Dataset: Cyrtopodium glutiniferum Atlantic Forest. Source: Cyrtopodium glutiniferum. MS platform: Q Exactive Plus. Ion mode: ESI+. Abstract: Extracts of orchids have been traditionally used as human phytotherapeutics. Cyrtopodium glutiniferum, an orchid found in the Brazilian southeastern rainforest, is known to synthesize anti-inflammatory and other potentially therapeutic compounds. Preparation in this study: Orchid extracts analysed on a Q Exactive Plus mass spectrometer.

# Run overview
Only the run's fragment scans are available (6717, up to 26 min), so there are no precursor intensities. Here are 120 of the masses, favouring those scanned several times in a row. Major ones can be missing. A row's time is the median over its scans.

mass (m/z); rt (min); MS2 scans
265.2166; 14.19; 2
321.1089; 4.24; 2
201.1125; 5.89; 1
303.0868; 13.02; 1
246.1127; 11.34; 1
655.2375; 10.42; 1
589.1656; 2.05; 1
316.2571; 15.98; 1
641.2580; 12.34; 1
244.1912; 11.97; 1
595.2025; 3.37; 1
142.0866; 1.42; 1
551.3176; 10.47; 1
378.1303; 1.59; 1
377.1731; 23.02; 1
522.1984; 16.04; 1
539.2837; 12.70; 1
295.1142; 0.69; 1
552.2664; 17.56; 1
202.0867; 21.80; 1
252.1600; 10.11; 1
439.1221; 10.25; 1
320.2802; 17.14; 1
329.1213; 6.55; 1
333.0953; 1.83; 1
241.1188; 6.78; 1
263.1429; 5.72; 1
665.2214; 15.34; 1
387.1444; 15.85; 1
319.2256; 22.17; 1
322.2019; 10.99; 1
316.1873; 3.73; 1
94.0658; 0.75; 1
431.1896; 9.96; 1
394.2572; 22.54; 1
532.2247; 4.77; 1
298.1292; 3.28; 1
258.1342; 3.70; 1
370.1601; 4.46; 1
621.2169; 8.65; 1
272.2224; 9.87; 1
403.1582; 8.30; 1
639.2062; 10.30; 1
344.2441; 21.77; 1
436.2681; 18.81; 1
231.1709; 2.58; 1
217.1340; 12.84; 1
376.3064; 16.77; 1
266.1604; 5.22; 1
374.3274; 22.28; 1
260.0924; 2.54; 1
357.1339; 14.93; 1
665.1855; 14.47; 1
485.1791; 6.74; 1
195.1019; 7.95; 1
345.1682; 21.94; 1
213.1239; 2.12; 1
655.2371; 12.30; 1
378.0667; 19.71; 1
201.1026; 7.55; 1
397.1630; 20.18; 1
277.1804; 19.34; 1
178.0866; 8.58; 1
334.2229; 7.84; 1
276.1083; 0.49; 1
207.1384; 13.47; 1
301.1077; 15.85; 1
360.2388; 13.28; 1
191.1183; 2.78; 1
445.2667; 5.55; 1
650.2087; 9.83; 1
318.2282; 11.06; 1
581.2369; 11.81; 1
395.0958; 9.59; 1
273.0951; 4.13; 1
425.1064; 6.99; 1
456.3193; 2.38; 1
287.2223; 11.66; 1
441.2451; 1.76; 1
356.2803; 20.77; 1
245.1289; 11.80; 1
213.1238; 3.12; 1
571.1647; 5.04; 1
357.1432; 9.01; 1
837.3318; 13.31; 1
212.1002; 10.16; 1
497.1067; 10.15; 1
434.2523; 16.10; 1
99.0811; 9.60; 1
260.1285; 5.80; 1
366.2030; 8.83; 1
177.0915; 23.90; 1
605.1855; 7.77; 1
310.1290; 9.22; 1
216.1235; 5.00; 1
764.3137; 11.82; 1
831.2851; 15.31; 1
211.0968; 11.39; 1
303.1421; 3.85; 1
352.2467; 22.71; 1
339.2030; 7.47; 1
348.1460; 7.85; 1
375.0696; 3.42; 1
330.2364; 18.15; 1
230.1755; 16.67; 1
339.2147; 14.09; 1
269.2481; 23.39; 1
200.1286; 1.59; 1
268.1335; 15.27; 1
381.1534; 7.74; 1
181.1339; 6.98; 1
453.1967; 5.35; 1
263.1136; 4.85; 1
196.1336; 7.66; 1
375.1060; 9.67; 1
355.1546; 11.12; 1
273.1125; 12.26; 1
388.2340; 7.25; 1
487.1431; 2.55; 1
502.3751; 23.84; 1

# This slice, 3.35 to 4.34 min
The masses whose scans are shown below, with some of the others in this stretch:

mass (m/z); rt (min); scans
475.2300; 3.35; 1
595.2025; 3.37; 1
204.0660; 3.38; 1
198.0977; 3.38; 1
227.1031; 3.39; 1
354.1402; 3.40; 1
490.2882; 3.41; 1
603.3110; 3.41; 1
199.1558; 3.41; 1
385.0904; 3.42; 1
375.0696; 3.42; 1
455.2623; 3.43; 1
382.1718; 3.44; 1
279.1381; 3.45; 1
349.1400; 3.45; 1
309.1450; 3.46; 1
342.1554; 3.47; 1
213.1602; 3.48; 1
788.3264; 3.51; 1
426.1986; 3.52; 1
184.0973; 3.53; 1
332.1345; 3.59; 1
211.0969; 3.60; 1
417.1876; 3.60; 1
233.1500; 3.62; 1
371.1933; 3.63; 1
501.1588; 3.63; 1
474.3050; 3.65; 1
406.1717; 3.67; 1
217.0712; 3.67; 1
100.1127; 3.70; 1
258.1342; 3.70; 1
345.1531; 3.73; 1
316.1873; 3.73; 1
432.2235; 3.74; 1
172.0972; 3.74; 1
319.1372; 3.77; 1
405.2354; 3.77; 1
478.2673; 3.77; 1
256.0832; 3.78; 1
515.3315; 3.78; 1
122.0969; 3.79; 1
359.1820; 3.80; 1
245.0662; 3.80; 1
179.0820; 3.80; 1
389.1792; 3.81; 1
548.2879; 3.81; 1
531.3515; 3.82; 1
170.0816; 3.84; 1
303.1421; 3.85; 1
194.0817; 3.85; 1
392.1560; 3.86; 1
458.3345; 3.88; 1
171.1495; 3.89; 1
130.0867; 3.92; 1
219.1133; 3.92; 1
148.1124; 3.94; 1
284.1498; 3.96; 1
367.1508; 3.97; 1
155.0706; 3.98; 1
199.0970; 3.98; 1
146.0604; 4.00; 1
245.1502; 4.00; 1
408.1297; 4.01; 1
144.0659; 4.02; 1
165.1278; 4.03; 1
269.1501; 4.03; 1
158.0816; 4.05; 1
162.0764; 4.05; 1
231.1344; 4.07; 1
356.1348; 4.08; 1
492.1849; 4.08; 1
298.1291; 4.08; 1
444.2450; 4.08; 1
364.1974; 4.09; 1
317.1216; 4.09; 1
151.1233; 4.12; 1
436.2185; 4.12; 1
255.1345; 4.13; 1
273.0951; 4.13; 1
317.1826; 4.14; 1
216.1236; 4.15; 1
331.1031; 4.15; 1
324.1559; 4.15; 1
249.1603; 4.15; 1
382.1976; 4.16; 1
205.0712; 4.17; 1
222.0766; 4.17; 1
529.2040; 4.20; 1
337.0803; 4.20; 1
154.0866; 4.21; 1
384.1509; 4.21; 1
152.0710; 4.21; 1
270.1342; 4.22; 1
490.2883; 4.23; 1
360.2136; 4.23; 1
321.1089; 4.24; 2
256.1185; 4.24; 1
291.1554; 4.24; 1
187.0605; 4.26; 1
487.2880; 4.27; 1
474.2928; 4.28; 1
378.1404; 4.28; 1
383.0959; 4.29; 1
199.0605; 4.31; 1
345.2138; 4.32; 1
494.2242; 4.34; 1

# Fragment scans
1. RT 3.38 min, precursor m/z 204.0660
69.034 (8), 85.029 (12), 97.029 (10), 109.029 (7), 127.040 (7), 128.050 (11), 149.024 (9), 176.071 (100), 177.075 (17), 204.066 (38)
Assigned product ions: 176.071 C10H10NO2+, 128.050 C9H6N+, 85.029 C4H5O2+. Composition C11H10NO3+; not identified further.

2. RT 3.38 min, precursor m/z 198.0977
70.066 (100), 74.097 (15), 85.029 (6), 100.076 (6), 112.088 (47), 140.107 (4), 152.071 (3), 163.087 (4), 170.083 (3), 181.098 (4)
Composition C6H16NO6+; not identified further.

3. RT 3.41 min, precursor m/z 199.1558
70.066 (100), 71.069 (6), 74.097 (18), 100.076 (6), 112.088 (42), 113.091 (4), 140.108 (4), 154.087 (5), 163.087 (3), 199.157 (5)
Assigned product ions: 112.088 C5H10N3+, 100.076 C5H10NO+, 74.097 C4H12N+, 70.066 C4H8N+. Composition C9H19N4O+; not identified further.

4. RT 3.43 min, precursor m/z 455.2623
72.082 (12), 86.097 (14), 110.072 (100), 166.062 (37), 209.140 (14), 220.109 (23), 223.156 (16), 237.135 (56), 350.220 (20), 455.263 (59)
Ion C20H35N6O6+, likely [M+H]+ of C20H34N6O6; structure open. Class: Polypeptides.

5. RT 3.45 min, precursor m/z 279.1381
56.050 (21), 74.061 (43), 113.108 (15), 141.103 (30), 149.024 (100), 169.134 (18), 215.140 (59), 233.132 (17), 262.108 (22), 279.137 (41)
Ion C11H23N2O4S+, likely [M+H]+ of C11H22N2O4S; structure open. Class: Carboxylic acids and derivatives.
Possible structures for C11H22N2O4S [M+H]+ (probability):
CCC(C)C(NC(=O)C(N)CCS(C)=O)C(=O)O (in silico): 6%
CC(C)CC(NC(=O)C(N)CCS(C)=O)C(=O)O (in silico): 5%
Ile-Met(O), CCC(C)C(N)C(=O)NC(CC[S+](C)[O-])C(=O)O: 3%
none of these: 86%

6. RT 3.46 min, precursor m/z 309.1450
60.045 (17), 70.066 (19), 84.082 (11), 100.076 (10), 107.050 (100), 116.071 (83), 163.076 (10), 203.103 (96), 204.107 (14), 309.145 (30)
Assigned product ions: 203.103 C8H15N2O4+, 116.071 C5H10NO2+, 107.050 C7H7O+, 84.082 C5H10N+, 70.066 C4H8N+, 60.045 C2H6NO+. Ion C15H21N2O5+, likely [M+H]+ of C15H20N2O5; structure open. Class: Carboxylic acids and derivatives.
Possible structures for C15H20N2O5 [M+H]+ (probability):
O=C(O)C1CCCN1C(=O)C(CO)NCc1ccccc1O (in silico): 11%
none of these: 89%

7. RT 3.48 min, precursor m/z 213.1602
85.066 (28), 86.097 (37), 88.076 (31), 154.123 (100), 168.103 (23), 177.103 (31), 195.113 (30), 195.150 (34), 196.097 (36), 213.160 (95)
Peaks explained: 195.150 C11H19N2O+, 168.103 C9H14NO2+, 154.123 C9H16NO+, 88.076 C4H10NO+, 86.097 C5H12N+, 85.066 C5H9O+. Composition C11H21N2O2+; not identified further.

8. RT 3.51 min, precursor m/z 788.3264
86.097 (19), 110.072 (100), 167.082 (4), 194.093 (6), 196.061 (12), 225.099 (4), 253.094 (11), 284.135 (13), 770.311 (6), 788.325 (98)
Fragments with one fitting formula: 110.072 C5H8N3+, 86.097 C5H12N+. Possible markers: 110.072 (histidine immonium), 86.097 (leucine or isoleucine immonium).

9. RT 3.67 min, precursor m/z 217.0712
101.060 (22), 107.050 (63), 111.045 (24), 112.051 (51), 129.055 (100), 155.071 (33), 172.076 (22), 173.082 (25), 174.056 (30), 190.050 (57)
Precursor loses CO2 to 173.082. Fragments with one fitting formula: 173.082 C8H13O4+, 155.071 C8H11O3+, 129.055 C6H9O3+, 112.051 C4H6N3O+, 107.050 C7H7O+.

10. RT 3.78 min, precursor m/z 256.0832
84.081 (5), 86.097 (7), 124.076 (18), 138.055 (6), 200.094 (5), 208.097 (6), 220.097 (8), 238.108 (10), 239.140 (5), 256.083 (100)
Fragments with one fitting formula: 124.076 C7H10NO+, 86.097 C5H12N+, 84.081 C5H10N+. Possible markers: 86.097 (leucine or isoleucine immonium), 84.081 (lysine or pipecolate immonium).

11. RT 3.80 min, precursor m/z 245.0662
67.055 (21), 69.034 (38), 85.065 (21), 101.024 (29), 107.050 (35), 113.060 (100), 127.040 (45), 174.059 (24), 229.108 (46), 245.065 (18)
Precursor loses C6H8O6 to 69.034. Fragments with one fitting formula: 127.040 C6H7O3+, 113.060 C6H9O2+, 107.050 C7H7O+, 101.024 C4H5O3+, 85.065 C5H9O+.

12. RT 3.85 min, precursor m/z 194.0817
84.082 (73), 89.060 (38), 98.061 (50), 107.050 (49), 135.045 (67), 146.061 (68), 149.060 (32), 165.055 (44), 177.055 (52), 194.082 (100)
Precursor loses NH3 to 177.055, CH3NO to 149.060. Peaks explained: 146.061 C9H8NO+, 135.045 C8H7O2+, 107.050 C7H7O+, 98.061 C5H8NO+. Composition C10H12NO3+; not identified further.

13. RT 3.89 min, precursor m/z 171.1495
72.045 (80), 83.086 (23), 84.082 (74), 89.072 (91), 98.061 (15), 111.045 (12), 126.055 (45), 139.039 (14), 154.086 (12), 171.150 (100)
Assigned product ions: 89.072 C3H9N2O+, 84.082 C5H10N+, 83.086 C6H11+, 72.045 C3H6NO+. Ion C9H19N2O+, likely [M+H]+ of C9H18N2O; structure open.
Possible structures for C9H18N2O [M+H]+ (probability):
3-Cyclohexyl-1,1-dimethylurea, CN(C)C(=O)NC1CCCCC1: 19%
none of these: 81%

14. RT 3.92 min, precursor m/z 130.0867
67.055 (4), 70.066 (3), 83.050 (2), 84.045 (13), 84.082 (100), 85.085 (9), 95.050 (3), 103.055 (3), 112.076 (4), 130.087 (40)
Fragment formulas: 84.082 C5H10N+, 84.045 C4H6NO+. Composition C6H12NO2+; not identified further.

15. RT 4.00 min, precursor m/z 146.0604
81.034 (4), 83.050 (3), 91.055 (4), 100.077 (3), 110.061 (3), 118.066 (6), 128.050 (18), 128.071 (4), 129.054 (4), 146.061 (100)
Composition C9H8NO+; not identified further.

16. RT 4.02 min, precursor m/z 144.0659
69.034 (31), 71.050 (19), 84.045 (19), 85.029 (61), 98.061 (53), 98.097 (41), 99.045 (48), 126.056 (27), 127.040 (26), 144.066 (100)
Assigned ions: 98.061 C5H8NO+, 85.029 C4H5O2+. Composition C6H10NO3+; not identified further.

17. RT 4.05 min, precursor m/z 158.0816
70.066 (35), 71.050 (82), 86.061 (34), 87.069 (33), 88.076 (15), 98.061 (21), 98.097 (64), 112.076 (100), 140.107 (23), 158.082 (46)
Assigned product ions: 112.076 C6H10NO+, 71.050 C4H7O+. Ion C7H12NO3+, likely [M+H]+ of C7H11NO3; structure open.

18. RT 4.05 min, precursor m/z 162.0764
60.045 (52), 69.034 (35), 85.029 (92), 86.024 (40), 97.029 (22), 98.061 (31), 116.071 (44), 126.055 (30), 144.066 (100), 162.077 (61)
Fragments: 144.066 C6H10NO3+, 85.029 C4H5O2+, 60.045 C2H6NO+. Composition C6H12NO4+; not identified further.
Possible structures (probability):
2-amino-3,4,5,6-tetrahydroxyhexanal, NC(C=O)C(O)C(O)C(O)CO as [M+H-H2O]+: 11%
Glucosamine, NC1C(O)OC(CO)C(O)C1O as [M+H-H2O]+: 5%
3-amino-2,3-dideoxy-scyllo-inosose, NC1CC(=O)C(O)C(O)C1O as [M+H]+: 3%
none of these: 81%

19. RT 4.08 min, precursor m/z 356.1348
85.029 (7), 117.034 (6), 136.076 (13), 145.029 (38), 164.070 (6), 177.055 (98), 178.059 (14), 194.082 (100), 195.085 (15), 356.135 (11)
Peaks explained: 194.082 C10H12NO3+, 177.055 C10H9O3+, 145.029 C9H5O2+. Ion C16H22NO8+, likely [M+H]+ of C16H21NO8; structure open.

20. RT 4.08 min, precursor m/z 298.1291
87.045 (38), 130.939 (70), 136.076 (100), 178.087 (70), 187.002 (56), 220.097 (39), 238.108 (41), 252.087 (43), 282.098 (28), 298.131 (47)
Fragments: 282.098 C13H16NO6+, 252.087 C12H14NO5+, 238.108 C12H16NO4+, 178.087 C10H12NO2+, 136.076 C8H10NO+, 87.045 C4H7O2+. Composition C14H20NO6+; not identified further.
Possible structures for C14H19NO6 [M+H]+ (probability):
COc1ccc(C=NC2C(O)OC(CO)C(O)C2O)cc1: 12%
none of these: 88%

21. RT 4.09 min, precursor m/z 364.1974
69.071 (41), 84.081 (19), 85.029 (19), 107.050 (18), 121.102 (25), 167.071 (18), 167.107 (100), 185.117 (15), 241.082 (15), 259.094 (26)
Assigned ions: 167.107 C10H15O2+, 69.071 C5H9+. Ion C16H30NO8+, likely [M+NH4]+ of C16H26O8; structure open.

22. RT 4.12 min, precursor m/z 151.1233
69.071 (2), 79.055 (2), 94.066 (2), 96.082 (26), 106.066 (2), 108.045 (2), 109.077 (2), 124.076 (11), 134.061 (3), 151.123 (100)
Assigned ions: 96.082 C6H10N+, 69.071 C5H9+. Composition C9H15N2+; not identified further.

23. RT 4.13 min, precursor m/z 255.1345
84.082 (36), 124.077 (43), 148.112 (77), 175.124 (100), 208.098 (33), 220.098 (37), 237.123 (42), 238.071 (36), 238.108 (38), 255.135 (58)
Ion formula probably C12H19N2O4+.

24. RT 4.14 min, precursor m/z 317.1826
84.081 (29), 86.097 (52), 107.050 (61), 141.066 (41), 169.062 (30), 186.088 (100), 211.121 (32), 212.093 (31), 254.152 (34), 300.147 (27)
Peaks explained: 186.088 C7H12N3O3+, 141.066 C6H9N2O2+, 107.050 C7H7O+, 86.097 C5H12N+. Ion C13H25N4O5+, likely [M+H]+ of C13H24N4O5; structure open.
Possible structures for C13H24N4O5 [M+H]+ (probability):
Ala-Asn-Ile, CCC(C)C(NC(=O)C(CC(N)=O)NC(=O)C(C)N)C(=O)O: 12%
none of these: 88%

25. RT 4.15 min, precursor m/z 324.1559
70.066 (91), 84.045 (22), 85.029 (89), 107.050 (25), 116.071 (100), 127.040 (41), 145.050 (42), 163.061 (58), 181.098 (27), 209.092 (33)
Fragments: 163.061 C6H11O5+, 145.050 C6H9O4+, 127.040 C6H7O3+, 116.071 C5H10NO2+, 85.029 C4H5O2+, 70.066 C4H8N+. Ion C15H22N3O5+, likely [M+H]+ of C15H21N3O5; structure open.
Possible structures for C15H21N3O5 [M+H]+ (probability):
O=C1CCC(C(=O)N2CCCC2C(=O)N2CCCC2C(=O)O)N1 (in silico): 17%
none of these: 83%

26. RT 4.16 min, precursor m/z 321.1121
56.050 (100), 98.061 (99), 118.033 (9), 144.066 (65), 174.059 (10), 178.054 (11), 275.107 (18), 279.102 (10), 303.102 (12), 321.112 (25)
Assigned product ions: 303.102 C12H19N2O5S+, 275.107 C11H19N2O4S+, 178.054 C6H12NO3S+, 144.066 C6H10NO3+, 98.061 C5H8NO+, 56.050 C3H6N+. Ion C12H21N2O6S+, likely [M+H]+ of C12H20N2O6S; structure open. Class: Carboxylic acids and derivatives.
Possible structures for C12H20N2O6S [M+H]+ (probability):
CC(O)=NC(CCSCCC(N=C(C)O)C(=O)O)C(=O)O (in silico): 14%
none of these: 86%

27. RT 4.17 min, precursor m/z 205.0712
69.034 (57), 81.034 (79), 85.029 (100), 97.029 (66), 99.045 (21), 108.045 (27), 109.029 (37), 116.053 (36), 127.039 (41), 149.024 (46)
Peaks explained: 127.039 C6H7O3+, 109.029 C6H5O2+, 97.029 C5H5O2+, 85.029 C4H5O2+, 81.034 C5H5O+, 69.034 C4H5O+. Composition C8H13O6+; not identified further.

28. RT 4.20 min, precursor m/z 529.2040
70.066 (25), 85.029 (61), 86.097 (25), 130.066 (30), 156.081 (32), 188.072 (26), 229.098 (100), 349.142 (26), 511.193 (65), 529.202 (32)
Peaks explained: 229.098 C13H13N2O2+, 156.081 C11H10N+, 85.029 C4H5O2+. Ion C23H33N2O12+, likely [M+H]+ of C23H32N2O12; structure open.

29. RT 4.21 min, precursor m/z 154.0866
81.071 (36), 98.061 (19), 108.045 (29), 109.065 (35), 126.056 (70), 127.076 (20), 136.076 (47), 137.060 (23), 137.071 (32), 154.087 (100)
Peaks explained: 136.076 C8H10NO+, 126.056 C6H8NO2+, 81.071 C6H9+. Composition C8H12NO2+; not identified further.

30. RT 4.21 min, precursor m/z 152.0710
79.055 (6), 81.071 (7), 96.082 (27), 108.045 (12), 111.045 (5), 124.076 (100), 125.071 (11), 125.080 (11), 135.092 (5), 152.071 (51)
Fragments: 124.076 C7H10NO+, 96.082 C6H10N+. Composition C8H10NO2+; not identified further.

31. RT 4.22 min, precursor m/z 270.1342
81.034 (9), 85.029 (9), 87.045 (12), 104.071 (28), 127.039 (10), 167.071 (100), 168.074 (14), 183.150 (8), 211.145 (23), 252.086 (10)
Assigned product ions: 167.071 C9H11O3+, 104.071 C4H10NO2+. Ion C13H20NO5+, likely [M+H]+ of C13H19NO5; structure open.

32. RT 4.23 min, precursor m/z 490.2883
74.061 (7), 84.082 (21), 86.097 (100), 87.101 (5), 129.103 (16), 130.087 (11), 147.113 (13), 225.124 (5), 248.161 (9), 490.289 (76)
Composition C21H40N5O8+; not identified further. Class: Polypeptides.

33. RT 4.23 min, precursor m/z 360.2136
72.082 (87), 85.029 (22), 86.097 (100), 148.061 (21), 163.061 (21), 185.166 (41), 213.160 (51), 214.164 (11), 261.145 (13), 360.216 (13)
Ion C16H30N3O6+, likely [M+H]+ of C16H29N3O6; structure open.
Possible structures for C16H29N3O6 [M+H]+ (probability):
Ile-Val-Glu, CCC(C)C(N)C(=O)NC(C(=O)NC(CCC(=O)O)C(=O)O)C(C)C: 48%
Leu-Val-Glu, CC(C)CC(N)C(=O)NC(C(=O)NC(CCC(=O)O)C(=O)O)C(C)C: 6%
Val-Ile-Glu, CCC(C)C(NC(=O)C(N)C(C)C)C(=O)NC(CCC(=O)O)C(=O)O: 4%
none of these: 42%

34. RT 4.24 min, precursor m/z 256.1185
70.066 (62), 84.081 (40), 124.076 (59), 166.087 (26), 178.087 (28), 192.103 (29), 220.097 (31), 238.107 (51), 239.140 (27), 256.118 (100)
Peaks explained: 124.076 C7H10NO+, 70.066 C4H8N+. Composition C12H18NO5+; not identified further.

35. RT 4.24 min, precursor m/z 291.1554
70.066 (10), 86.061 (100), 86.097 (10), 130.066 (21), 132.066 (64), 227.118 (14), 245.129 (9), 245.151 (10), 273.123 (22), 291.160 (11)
Assigned product ions: 245.151 C11H21N2O4+, 132.066 C5H10NO3+, 130.066 C9H8N+, 86.097 C5H12N+, 86.061 C4H8NO+, 70.066 C4H8N+. Ion C12H23N2O6+, likely [M+H]+ of C12H22N2O6; structure open. Class: Carboxylic acids and derivatives.

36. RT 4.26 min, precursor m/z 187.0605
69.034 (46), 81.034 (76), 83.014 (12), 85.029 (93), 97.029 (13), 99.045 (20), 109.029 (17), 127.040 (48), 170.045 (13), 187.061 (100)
Assigned ions: 85.029 C4H5O2+, 81.034 C5H5O+. Composition C8H11O5+; not identified further.
Possible structures (probability):
CC(=O)OC1C2OCC(O2)C(O)C1O as [M+H-H2O]+: 15%
CC(=O)OC1C(O)C2COC(O2)C1O as [M+H-H2O]+: 12%
CC(=O)OC1C2OCC(O2)C2OC21 as [M+H]+: 3%
none of these: 70%

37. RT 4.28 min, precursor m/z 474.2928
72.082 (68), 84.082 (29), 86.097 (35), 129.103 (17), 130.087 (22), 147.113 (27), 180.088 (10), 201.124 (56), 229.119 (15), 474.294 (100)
Assigned ions: 201.124 C9H17N2O3+, 72.082 C4H10N+. Composition C21H40N5O7+; not identified further. Class: Polypeptides.

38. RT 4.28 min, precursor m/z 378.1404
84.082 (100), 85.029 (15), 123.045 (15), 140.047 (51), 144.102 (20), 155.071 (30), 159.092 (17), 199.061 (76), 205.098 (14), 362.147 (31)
Composition C15H24NO10+; not identified further. Class: Tannins.

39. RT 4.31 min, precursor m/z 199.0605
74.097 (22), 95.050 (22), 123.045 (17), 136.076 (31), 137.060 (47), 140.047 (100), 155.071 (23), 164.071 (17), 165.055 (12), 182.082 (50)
Peaks explained: 155.071 C8H11O3+, 137.060 C8H9O2+. Ion C9H11O5+, likely [M+H]+ of C9H10O5; structure open. Class: Benzene and substituted derivatives.
Possible structures for C9H10O5 [M+H]+ (probability):
Syringic acid, COc1cc(C(=O)O)cc(OC)c1O: 14%
3-Hydroxy-4,5-dimethoxybenzoic acid, COc1cc(C(=O)O)cc(O)c1OC: 8%
none of these: 78%

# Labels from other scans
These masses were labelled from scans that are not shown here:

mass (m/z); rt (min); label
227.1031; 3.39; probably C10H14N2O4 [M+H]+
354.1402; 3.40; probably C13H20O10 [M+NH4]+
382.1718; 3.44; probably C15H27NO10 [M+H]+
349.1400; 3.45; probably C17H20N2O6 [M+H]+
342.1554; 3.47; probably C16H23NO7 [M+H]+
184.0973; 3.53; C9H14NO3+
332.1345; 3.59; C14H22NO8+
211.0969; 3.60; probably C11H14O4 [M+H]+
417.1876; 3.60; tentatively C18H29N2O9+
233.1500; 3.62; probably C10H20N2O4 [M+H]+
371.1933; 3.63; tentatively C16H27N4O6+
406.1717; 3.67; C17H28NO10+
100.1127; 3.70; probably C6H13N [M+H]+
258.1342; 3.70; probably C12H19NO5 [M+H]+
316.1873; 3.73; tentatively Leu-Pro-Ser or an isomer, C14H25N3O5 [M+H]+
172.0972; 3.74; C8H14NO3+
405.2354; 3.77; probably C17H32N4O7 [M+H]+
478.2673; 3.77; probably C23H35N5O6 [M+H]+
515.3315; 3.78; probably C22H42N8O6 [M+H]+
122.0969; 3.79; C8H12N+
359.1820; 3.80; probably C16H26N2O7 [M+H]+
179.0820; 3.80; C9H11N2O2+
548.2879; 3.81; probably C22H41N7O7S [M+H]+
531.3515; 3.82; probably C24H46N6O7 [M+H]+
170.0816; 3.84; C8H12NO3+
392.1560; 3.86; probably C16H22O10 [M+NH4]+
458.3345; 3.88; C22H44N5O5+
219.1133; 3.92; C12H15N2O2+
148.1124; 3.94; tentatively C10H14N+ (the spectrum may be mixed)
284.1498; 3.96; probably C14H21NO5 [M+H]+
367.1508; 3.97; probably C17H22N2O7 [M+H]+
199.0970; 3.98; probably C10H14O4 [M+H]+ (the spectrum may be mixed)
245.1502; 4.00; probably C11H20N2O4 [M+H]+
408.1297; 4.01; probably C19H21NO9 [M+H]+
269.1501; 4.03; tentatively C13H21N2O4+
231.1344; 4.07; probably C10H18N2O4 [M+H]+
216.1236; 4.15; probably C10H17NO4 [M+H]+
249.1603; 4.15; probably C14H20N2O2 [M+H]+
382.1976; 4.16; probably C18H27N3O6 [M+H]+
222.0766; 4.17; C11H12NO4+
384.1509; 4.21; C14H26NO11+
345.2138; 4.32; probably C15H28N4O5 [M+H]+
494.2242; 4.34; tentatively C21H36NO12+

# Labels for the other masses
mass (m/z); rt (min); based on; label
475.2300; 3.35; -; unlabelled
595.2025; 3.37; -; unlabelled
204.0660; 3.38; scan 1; C11H10NO3+
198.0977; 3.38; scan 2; C6H16NO6+
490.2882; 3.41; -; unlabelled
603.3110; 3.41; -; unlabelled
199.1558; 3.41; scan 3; C9H19N4O+
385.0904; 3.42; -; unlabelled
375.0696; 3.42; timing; probably [M+K]+ of the molecule that gives 354.1402 (C13H20O10)
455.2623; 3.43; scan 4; probably C20H34N6O6 [M+H]+
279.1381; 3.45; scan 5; probably C11H22N2O4S [M+H]+
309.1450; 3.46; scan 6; probably C15H20N2O5 [M+H]+
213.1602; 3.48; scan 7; C11H21N2O2+
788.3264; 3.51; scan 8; unlabelled
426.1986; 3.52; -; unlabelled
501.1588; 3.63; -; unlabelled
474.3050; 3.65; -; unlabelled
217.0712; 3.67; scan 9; unlabelled
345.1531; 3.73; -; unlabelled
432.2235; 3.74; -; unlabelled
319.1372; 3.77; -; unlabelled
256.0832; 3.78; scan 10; unlabelled
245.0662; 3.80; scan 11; unlabelled
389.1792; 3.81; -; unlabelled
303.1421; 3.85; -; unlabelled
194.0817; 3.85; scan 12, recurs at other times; C10H12NO3+ (perhaps background, or a peak's tail)
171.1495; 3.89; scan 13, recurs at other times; probably C9H18N2O [M+H]+ (perhaps background, or a peak's tail)
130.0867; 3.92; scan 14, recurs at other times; C6H12NO2+ (perhaps background, or a peak's tail)
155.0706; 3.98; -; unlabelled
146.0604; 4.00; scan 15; C9H8NO+
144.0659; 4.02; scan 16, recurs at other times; C6H10NO3+ (perhaps background, or a peak's tail)
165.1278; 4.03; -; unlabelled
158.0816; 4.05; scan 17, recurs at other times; probably C7H11NO3 [M+H]+ (perhaps background, or a peak's tail)
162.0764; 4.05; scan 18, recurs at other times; C6H12NO4+ (perhaps background, or a peak's tail)
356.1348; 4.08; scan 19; probably C16H21NO8 [M+H]+
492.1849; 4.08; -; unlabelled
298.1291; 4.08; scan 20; C14H20NO6+
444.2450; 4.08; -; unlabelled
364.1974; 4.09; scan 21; probably C16H26O8 [M+NH4]+
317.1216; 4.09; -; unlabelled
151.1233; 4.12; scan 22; C9H15N2+
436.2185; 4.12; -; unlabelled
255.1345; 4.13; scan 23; tentatively C12H19N2O4+
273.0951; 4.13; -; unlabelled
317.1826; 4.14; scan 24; probably C13H24N4O5 [M+H]+
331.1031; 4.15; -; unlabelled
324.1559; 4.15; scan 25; probably C15H21N3O5 [M+H]+
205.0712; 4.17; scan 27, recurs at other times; C8H13O6+ (perhaps background, or a peak's tail)
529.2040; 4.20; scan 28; probably C23H32N2O12 [M+H]+
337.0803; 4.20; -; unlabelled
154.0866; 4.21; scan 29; C8H12NO2+
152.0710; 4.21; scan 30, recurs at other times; C8H10NO2+ (perhaps background, or a peak's tail)
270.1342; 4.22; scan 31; probably C13H19NO5 [M+H]+
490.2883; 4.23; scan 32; C21H40N5O8+
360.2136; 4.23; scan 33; probably C16H29N3O6 [M+H]+
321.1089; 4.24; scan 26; probably C12H20N2O6S [M+H]+
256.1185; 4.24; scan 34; C12H18NO5+
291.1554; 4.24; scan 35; probably C12H22N2O6 [M+H]+
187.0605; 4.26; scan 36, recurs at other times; C8H11O5+ (perhaps background, or a peak's tail)
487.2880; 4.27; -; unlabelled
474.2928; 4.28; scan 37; C21H40N5O7+
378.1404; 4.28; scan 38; C15H24NO10+
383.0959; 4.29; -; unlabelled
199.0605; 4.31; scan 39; probably C9H10O5 [M+H]+

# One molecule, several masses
- At 3.40 min, 2 masses probably come from one molecule, C13H20O10: 354.1402 [M+NH4]+ and 375.0696 [M+K]+.